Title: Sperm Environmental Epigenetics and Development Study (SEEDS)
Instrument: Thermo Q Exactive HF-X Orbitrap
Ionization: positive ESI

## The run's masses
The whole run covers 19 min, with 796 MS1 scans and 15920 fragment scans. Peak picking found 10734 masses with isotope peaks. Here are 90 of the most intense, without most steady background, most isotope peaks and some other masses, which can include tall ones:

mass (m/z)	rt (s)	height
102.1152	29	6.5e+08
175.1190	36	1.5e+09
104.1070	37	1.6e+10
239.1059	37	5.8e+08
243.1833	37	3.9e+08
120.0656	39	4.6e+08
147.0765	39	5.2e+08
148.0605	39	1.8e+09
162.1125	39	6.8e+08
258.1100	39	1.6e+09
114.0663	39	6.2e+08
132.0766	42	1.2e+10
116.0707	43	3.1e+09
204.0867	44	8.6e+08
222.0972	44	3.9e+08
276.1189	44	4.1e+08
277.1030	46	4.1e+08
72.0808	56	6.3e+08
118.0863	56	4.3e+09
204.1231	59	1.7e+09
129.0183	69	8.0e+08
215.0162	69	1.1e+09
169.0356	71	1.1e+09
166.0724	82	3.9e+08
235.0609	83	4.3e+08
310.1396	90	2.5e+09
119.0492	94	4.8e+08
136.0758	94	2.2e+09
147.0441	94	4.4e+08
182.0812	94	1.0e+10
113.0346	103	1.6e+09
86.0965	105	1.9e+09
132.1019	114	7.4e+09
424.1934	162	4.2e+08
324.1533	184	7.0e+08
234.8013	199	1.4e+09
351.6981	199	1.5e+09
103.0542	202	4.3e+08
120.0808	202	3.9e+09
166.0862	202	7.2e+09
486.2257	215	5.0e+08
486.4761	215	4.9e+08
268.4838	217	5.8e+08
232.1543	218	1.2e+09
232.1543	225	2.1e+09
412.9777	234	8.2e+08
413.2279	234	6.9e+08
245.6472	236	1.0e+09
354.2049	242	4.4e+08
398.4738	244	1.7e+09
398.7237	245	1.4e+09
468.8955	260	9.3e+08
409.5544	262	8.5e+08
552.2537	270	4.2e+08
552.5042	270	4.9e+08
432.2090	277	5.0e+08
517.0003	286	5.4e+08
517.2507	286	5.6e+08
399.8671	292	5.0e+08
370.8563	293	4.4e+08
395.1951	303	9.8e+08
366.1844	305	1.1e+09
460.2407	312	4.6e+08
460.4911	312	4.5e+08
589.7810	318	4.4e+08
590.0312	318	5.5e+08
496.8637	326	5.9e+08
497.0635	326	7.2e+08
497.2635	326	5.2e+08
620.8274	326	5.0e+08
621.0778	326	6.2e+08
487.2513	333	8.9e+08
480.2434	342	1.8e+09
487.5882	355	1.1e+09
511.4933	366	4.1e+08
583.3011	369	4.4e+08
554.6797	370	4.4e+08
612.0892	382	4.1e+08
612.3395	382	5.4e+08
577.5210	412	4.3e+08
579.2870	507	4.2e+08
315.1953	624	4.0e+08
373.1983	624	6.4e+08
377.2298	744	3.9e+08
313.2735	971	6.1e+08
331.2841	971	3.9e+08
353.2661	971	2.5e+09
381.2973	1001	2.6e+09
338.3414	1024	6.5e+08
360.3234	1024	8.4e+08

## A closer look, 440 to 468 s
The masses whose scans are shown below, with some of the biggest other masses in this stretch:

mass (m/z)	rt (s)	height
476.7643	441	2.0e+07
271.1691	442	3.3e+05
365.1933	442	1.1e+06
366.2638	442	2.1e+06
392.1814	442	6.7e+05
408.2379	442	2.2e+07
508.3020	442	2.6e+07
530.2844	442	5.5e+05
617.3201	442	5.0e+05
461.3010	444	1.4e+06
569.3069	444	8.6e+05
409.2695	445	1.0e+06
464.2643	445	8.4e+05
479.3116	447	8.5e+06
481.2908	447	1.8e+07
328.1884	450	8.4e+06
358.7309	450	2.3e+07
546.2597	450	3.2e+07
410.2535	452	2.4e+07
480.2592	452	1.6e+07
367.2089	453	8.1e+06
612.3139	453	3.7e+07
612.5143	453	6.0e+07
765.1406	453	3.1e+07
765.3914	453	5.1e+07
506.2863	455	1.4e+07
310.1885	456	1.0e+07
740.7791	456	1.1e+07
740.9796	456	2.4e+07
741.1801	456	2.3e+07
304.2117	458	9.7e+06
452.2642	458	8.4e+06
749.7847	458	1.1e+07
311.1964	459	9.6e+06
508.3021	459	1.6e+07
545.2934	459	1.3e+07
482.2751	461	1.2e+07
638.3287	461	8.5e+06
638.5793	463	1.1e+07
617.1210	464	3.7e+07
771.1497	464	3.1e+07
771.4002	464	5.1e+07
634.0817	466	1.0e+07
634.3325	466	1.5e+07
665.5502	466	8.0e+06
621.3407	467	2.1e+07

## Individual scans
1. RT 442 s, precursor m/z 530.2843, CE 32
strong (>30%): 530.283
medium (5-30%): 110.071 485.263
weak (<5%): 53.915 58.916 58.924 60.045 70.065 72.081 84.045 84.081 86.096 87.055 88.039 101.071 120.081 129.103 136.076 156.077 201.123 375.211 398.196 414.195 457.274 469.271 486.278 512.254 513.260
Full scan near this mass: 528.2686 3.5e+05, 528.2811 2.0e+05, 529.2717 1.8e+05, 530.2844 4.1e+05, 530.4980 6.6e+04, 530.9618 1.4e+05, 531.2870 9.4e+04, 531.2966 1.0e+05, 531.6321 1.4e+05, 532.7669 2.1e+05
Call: Ion formula C26H41N3NaO7+; adduct and structure open. Another ion of the same compound would help confirm this.
Peaks:
- 530.283 C26H41N3NaO7+ (precursor)
- 485.263 C25H38N2NaO6+ loss of CH3NO
- 398.196 C23H28NO5+
- 375.211 C15H32N2NaO7+
- 201.123 C9H17N2O3+
- 156.077 C6H10N3O2+
- 136.076 C8H10NO+
- 129.103 C6H13N2O+
- 120.081 C8H10N+
- 110.071 C5H8N3+
- 101.071 C4H9N2O+
- 88.039 C3H6NO2+
- 86.096 C5H12N+
- 84.081 C5H10N+
- 84.045 C4H6NO+
- 72.081 C4H10N+
- 70.065 C4H8N+
- 60.045 C2H6NO+

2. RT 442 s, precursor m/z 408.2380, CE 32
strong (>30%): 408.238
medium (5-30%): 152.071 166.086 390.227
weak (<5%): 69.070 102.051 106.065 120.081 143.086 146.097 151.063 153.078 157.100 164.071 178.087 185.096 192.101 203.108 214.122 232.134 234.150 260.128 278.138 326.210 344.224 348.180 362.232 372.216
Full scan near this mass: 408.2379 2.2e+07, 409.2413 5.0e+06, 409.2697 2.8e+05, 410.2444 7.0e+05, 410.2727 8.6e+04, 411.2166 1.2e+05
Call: Likely formula C22H33NO6 ([M+H]+, ion C22H34NO6+).
Peaks:
- 408.238 C22H34NO6+ (precursor)
- 390.227 C22H32NO5+ loss of H2O
- 372.216 C22H30NO4+ loss of 2 H2O
- 362.232 C21H32NO4+ loss of CH2O2
- 348.180 C19H26NO5+ loss of C3H8O
- 278.138 C15H20NO4+
- 260.128 C15H18NO3+
- 234.150 C14H20NO2+
- 232.134 C14H18NO2+
- 203.108 C13H15O2+
- 192.101 C11H14NO2+
- 185.096 C13H13O+
- 178.087 C10H12NO2+
- 166.086 C9H12NO2+
- 164.071 C9H10NO2+
- 153.078 C8H11NO2+•
- 152.071 C8H10NO2+
- 151.063 C8H9NO2+•
- 146.097 C10H12N+
- 143.086 C11H11+
- 120.081 C8H10N+
- 106.065 C7H8N+
- 69.070 C5H9+

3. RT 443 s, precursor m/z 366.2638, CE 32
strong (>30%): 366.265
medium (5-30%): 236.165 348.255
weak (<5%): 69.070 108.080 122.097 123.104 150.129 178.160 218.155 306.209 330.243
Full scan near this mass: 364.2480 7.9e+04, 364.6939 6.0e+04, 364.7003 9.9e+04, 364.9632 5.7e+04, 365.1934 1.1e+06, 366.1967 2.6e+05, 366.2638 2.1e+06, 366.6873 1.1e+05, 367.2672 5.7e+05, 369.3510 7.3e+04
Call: Ion formula C21H36NO4+; adduct and structure open.
Peaks:
- 366.265 C21H36NO4+ (precursor)
- 348.255 C21H34NO3+ loss of H2O
- 330.243 C21H32NO2+ loss of 2 H2O
- 236.165 C14H22NO2+
- 178.160 C12H20N+
- 150.129 C10H16N+
- 122.097 C8H12N+
- 108.080 C7H10N+
- 69.070 C5H9+

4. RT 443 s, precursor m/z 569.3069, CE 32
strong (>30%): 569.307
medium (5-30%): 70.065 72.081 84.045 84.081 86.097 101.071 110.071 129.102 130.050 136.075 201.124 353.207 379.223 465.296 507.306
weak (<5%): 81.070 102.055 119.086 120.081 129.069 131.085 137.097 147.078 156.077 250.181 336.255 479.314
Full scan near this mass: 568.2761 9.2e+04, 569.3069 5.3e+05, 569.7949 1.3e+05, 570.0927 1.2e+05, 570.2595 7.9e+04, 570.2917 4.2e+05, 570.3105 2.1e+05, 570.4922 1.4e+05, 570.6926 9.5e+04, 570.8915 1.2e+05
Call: Small ions: 156.077 C6H10N3O2+, 131.085 C10H11+, 130.050 C5H8NO3+, 129.102 C6H13N2O+, 120.081 C8H10N+, 119.086 C9H11+, 110.071 C5H8N3+, 102.055 C4H8NO2+, 101.071 C4H9N2O+, 86.097 C5H12N+, 84.081 C5H10N+, 84.045 C4H6NO+, 81.070 C6H9+, 72.081 C4H10N+, 70.065 C4H8N+. Commonly read as 110.071 (histidine immonium), 86.097 (leucine or isoleucine immonium), 84.081 (lysine or pipecolate immonium), though other structures fit. No formula scored well. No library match.

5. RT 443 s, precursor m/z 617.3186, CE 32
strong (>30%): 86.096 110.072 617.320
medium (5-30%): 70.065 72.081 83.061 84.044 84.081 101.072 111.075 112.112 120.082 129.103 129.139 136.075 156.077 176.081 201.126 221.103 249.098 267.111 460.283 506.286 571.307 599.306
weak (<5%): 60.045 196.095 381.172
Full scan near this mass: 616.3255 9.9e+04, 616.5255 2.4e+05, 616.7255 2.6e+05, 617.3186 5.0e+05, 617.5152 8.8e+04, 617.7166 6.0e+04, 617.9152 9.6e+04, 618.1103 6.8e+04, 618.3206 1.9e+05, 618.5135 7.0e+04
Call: Small ions: 156.077 C6H10N3O2+, 129.139 C7H17N2+, 129.103 C6H13N2O+, 112.112 C7H14N+, 110.072 C5H8N3+, 101.072 C4H9N2O+, 86.096 C5H12N+, 84.081 C5H10N+, 84.044 C4H6NO+, 83.061 C4H7N2+, 72.081 C4H10N+, 70.065 C4H8N+. Commonly read as 110.072 (histidine immonium), 86.096 (leucine or isoleucine immonium), 84.081 (lysine or pipecolate immonium), though other structures fit. Ranked ion formulas (unconfirmed): C30H40F3N8O3+ 0.30. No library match. The spectrum may be mixed.

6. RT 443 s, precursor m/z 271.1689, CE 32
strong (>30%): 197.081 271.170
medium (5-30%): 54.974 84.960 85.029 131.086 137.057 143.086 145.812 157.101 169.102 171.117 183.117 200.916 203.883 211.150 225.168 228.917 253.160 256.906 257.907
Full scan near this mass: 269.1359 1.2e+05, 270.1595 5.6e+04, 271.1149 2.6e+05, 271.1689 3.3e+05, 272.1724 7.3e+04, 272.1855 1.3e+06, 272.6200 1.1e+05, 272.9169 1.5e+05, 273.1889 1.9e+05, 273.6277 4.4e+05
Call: Ion formula probably C18H23O2+.

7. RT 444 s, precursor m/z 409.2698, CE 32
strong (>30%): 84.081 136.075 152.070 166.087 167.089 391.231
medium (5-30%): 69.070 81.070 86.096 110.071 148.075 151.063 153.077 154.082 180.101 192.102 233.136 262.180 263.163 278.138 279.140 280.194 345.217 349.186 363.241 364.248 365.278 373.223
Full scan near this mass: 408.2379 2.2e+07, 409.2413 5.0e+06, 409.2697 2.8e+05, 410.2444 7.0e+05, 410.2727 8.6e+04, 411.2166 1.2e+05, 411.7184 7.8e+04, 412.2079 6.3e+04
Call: Ion formula C22H37N2O5+; adduct and structure open. This scan alone may not settle the call. The spectrum may be mixed.
Peaks:
- 364.248 C21H34NO4+ loss of CH3NO
- 363.241 C21H33NO4+•
- 345.217 C20H29N2O3+
- 280.194 C19H24N2+•
- 262.180 C16H24NO2+
- 192.102 C11H14NO2+
- 180.101 C10H14NO2+
- 166.087 C9H12NO2+
- 153.077 C5H13O5+
- 152.070 C8H10NO2+
- 148.075 C9H10NO+
- 136.075 C8H10NO+
- 86.096 C5H12N+
- 84.081 C5H10N+
- 81.070 C6H9+
- 69.070 C5H9+

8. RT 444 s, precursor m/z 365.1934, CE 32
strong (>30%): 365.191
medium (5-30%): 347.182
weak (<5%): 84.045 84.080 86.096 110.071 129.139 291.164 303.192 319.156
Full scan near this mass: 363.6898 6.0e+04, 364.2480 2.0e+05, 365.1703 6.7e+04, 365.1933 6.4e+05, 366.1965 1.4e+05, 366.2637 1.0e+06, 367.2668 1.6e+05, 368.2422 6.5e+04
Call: Mass differences fit H2O to 347.182. Ranked ion formulas (unconfirmed): C16H25N6O4+ 0.62. If right, neutral C16H24N6O4, [M+H]+. Assuming C16H25N6O4+: peaks explained: 347.182 C16H23N6O3+, 303.192 C15H23N6O+, 129.139 C7H17N2+, 110.071 C5H8N3+, 86.096 C5H12N+, 84.080 C5H10N+, 84.045 C4H6NO+. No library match.

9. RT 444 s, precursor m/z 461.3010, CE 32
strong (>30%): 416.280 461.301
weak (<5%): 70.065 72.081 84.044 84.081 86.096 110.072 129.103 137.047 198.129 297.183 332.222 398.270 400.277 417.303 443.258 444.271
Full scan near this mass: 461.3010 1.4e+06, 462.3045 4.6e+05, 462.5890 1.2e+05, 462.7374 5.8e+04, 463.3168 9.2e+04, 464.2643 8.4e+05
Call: Ion formula probably C26H41N2O5+. Another ion of the same compound would help confirm this.
Peaks:
- 461.301 C26H41N2O5+ (precursor)
- 416.280 C25H38NO4+ loss of CH3NO
- 332.222 C20H30NO3+
- 86.096 C5H12N+
- 84.081 C5H10N+

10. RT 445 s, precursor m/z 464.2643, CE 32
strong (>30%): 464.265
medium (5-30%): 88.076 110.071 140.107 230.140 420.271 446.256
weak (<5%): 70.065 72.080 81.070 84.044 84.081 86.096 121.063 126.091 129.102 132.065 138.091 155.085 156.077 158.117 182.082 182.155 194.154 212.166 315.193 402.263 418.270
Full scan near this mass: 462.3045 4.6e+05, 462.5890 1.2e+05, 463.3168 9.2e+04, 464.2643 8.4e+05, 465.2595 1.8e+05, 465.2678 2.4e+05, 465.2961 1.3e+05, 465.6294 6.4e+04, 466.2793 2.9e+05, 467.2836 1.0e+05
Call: Ion formula probably C25H38NO7+. Another ion of the same compound would help confirm this.
Peaks:
- 464.265 C25H38NO7+ (precursor)
- 402.263 C24H36NO4+ loss of CH2O3
- 230.140 C11H20NO4+
- 194.154 C12H20NO+
- 182.155 C11H20NO+
- 182.082 C9H12NO3+
- 158.117 C8H16NO2+
- 140.107 C8H14NO+
- 138.091 C8H12NO+
- 132.065 C5H10NO3+
- 126.091 C7H12NO+
- 88.076 C4H10NO+
- 86.096 C5H12N+
- 84.081 C5H10N+
- 84.044 C4H6NO+
- 81.070 C6H9+
- 72.080 C4H10N+
- 70.065 C4H8N+

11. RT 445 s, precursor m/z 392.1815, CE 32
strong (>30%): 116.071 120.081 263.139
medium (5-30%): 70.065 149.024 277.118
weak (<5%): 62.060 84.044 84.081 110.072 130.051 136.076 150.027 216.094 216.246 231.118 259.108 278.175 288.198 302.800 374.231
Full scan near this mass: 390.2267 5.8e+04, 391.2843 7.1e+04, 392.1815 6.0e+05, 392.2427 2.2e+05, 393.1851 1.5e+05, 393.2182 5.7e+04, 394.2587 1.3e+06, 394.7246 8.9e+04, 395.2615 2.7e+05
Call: Likely formula C19H25N3O6 ([M+H]+, ion C19H26N3O6+).
Structure candidates for C19H25N3O6 [M+H]+, most likely first:
- NC(CCC(=O)NC(Cc1ccccc1)C(=O)N1CCCC1C(=O)O)C(=O)O (in silico), p=0.20
- something else, p=0.80
Peaks:
- 277.118 C14H17N2O4+
- 263.139 C14H19N2O3+
- 149.024 C8H5O3+
- 120.081 C8H10N+
- 116.071 C5H10NO2+
- 110.072 C5H8N3+
- 70.065 C4H8N+

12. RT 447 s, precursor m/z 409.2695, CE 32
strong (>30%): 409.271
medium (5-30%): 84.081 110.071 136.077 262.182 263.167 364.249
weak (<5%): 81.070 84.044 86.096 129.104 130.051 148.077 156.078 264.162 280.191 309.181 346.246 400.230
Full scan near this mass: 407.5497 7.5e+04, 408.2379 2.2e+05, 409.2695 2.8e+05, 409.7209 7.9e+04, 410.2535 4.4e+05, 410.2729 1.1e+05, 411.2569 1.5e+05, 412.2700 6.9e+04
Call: Ion formula C22H37N2O5+; adduct and structure open. This scan alone may not settle the call.
Peaks:
- 409.271 C22H37N2O5+ (precursor)
- 364.249 C21H34NO4+ loss of CH3NO
- 309.181 C16H25N2O4+
- 280.191 C16H26NO3+
- 263.167 C19H21N+•
- 148.077 C9H10NO+
- 136.077 C8H10NO+
- 130.051 C5H8NO3+
- 86.096 C5H12N+
- 84.081 C5H10N+
- 84.044 C4H6NO+
- 81.070 C6H9+

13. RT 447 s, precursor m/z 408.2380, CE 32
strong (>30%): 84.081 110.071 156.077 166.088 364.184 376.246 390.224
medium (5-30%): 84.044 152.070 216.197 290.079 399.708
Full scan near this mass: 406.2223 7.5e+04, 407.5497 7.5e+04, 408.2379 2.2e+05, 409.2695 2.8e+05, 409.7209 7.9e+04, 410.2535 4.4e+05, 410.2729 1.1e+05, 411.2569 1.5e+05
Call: Ion formula C22H34NO6+; adduct and structure open. This scan alone may not settle the call.

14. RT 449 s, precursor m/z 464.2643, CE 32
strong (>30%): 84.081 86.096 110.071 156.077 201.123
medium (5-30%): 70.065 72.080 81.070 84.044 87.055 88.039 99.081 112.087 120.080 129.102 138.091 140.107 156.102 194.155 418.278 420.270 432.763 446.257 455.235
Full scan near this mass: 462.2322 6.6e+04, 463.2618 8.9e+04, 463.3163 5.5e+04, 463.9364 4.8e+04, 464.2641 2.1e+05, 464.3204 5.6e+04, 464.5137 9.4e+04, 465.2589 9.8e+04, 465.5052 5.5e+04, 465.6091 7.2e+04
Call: Ion formula probably C25H38NO7+. Another ion of the same compound would help confirm this.

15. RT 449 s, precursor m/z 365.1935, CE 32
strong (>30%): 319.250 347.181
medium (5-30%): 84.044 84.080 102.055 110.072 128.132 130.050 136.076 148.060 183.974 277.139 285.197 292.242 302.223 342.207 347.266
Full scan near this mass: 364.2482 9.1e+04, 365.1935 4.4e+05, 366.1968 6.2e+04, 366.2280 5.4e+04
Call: Small ions: 136.076 C8H10NO+, 130.050 C5H8NO3+, 110.072 C5H8N3+, 102.055 C4H8NO2+, 84.080 C5H10N+, 84.044 C4H6NO+. Commonly read as 110.072 (histidine immonium), 84.080 (lysine or pipecolate immonium), 84.044 (glutamate or glutamine fragment), though other structures fit. No formula scored well. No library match.

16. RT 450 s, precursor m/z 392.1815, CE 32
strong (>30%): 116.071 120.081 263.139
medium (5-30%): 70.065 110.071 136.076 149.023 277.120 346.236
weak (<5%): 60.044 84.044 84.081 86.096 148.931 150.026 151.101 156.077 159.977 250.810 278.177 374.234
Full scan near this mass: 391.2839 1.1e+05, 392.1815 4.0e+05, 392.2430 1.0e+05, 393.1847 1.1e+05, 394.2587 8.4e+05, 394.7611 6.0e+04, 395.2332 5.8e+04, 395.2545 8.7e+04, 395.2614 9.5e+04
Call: Likely formula C19H25N3O6 ([M+H]+, ion C19H26N3O6+).
Structure candidates for C19H25N3O6 [M+H]+, most likely first:
- NC(CCC(=O)NC(Cc1ccccc1)C(=O)N1CCCC1C(=O)O)C(=O)O (in silico), p=0.20
- something else, p=0.80
Peaks:
- 263.139 C14H19N2O3+
- 149.023 C8H5O3+
- 136.076 C8H10NO+
- 120.081 C8H10N+
- 116.071 C5H10NO2+
- 110.071 C5H8N3+
- 70.065 C4H8N+

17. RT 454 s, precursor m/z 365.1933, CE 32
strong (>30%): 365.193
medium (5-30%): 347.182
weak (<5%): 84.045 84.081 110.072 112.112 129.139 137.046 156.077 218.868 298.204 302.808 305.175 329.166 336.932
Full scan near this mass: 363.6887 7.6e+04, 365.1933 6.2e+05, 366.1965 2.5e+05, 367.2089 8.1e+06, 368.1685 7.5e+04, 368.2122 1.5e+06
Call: Mass differences fit H2O to 347.182. Ranked ion formulas (unconfirmed): C16H25N6O4+ 0.77. If right, neutral C16H24N6O4, [M+H]+. Assuming C16H25N6O4+: fragment formulas: 347.182 C16H23N6O3+, 156.077 C6H10N3O2+, 137.046 C5H5N4O+, 129.139 C7H17N2+, 112.112 C7H14N+, 110.072 C5H8N3+, 84.081 C5H10N+, 84.045 C4H6NO+. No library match.

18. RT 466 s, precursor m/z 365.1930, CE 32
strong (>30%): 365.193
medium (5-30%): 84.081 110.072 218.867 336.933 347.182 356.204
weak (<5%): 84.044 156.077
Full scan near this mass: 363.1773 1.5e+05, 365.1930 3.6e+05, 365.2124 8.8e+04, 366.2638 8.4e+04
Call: Mass differences fit H2O to 347.182. Ranked ion formulas (unconfirmed): C16H25N6O4+ 0.84. If right, neutral C16H24N6O4, [M+H]+. Assuming C16H25N6O4+: assigned product ions: 347.182 C16H23N6O3+, 156.077 C6H10N3O2+, 110.072 C5H8N3+, 84.081 C5H10N+, 84.044 C4H6NO+. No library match.

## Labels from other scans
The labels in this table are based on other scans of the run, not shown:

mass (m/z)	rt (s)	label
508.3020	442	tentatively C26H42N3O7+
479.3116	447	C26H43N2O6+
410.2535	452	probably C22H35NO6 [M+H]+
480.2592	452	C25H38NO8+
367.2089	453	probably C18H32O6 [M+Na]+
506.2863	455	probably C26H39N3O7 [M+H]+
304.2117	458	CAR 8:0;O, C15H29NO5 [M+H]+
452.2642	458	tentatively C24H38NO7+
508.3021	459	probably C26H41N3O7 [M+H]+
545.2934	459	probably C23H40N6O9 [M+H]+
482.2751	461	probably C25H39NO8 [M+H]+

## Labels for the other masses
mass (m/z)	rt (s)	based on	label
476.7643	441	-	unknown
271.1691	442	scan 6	tentatively C18H23O2+
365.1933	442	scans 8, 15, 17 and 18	unknown
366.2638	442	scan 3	C21H36NO4+
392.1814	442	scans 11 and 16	probably C19H25N3O6 [M+H]+
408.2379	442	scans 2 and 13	probably C22H33NO6 [M+H]+
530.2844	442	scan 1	probably C26H41N3NaO7+
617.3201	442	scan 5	unknown
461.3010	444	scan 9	tentatively C26H41N2O5+
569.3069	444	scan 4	unknown
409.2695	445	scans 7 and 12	probably C22H37N2O5+ (the spectrum may be mixed)
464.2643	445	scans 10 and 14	tentatively C25H38NO7+
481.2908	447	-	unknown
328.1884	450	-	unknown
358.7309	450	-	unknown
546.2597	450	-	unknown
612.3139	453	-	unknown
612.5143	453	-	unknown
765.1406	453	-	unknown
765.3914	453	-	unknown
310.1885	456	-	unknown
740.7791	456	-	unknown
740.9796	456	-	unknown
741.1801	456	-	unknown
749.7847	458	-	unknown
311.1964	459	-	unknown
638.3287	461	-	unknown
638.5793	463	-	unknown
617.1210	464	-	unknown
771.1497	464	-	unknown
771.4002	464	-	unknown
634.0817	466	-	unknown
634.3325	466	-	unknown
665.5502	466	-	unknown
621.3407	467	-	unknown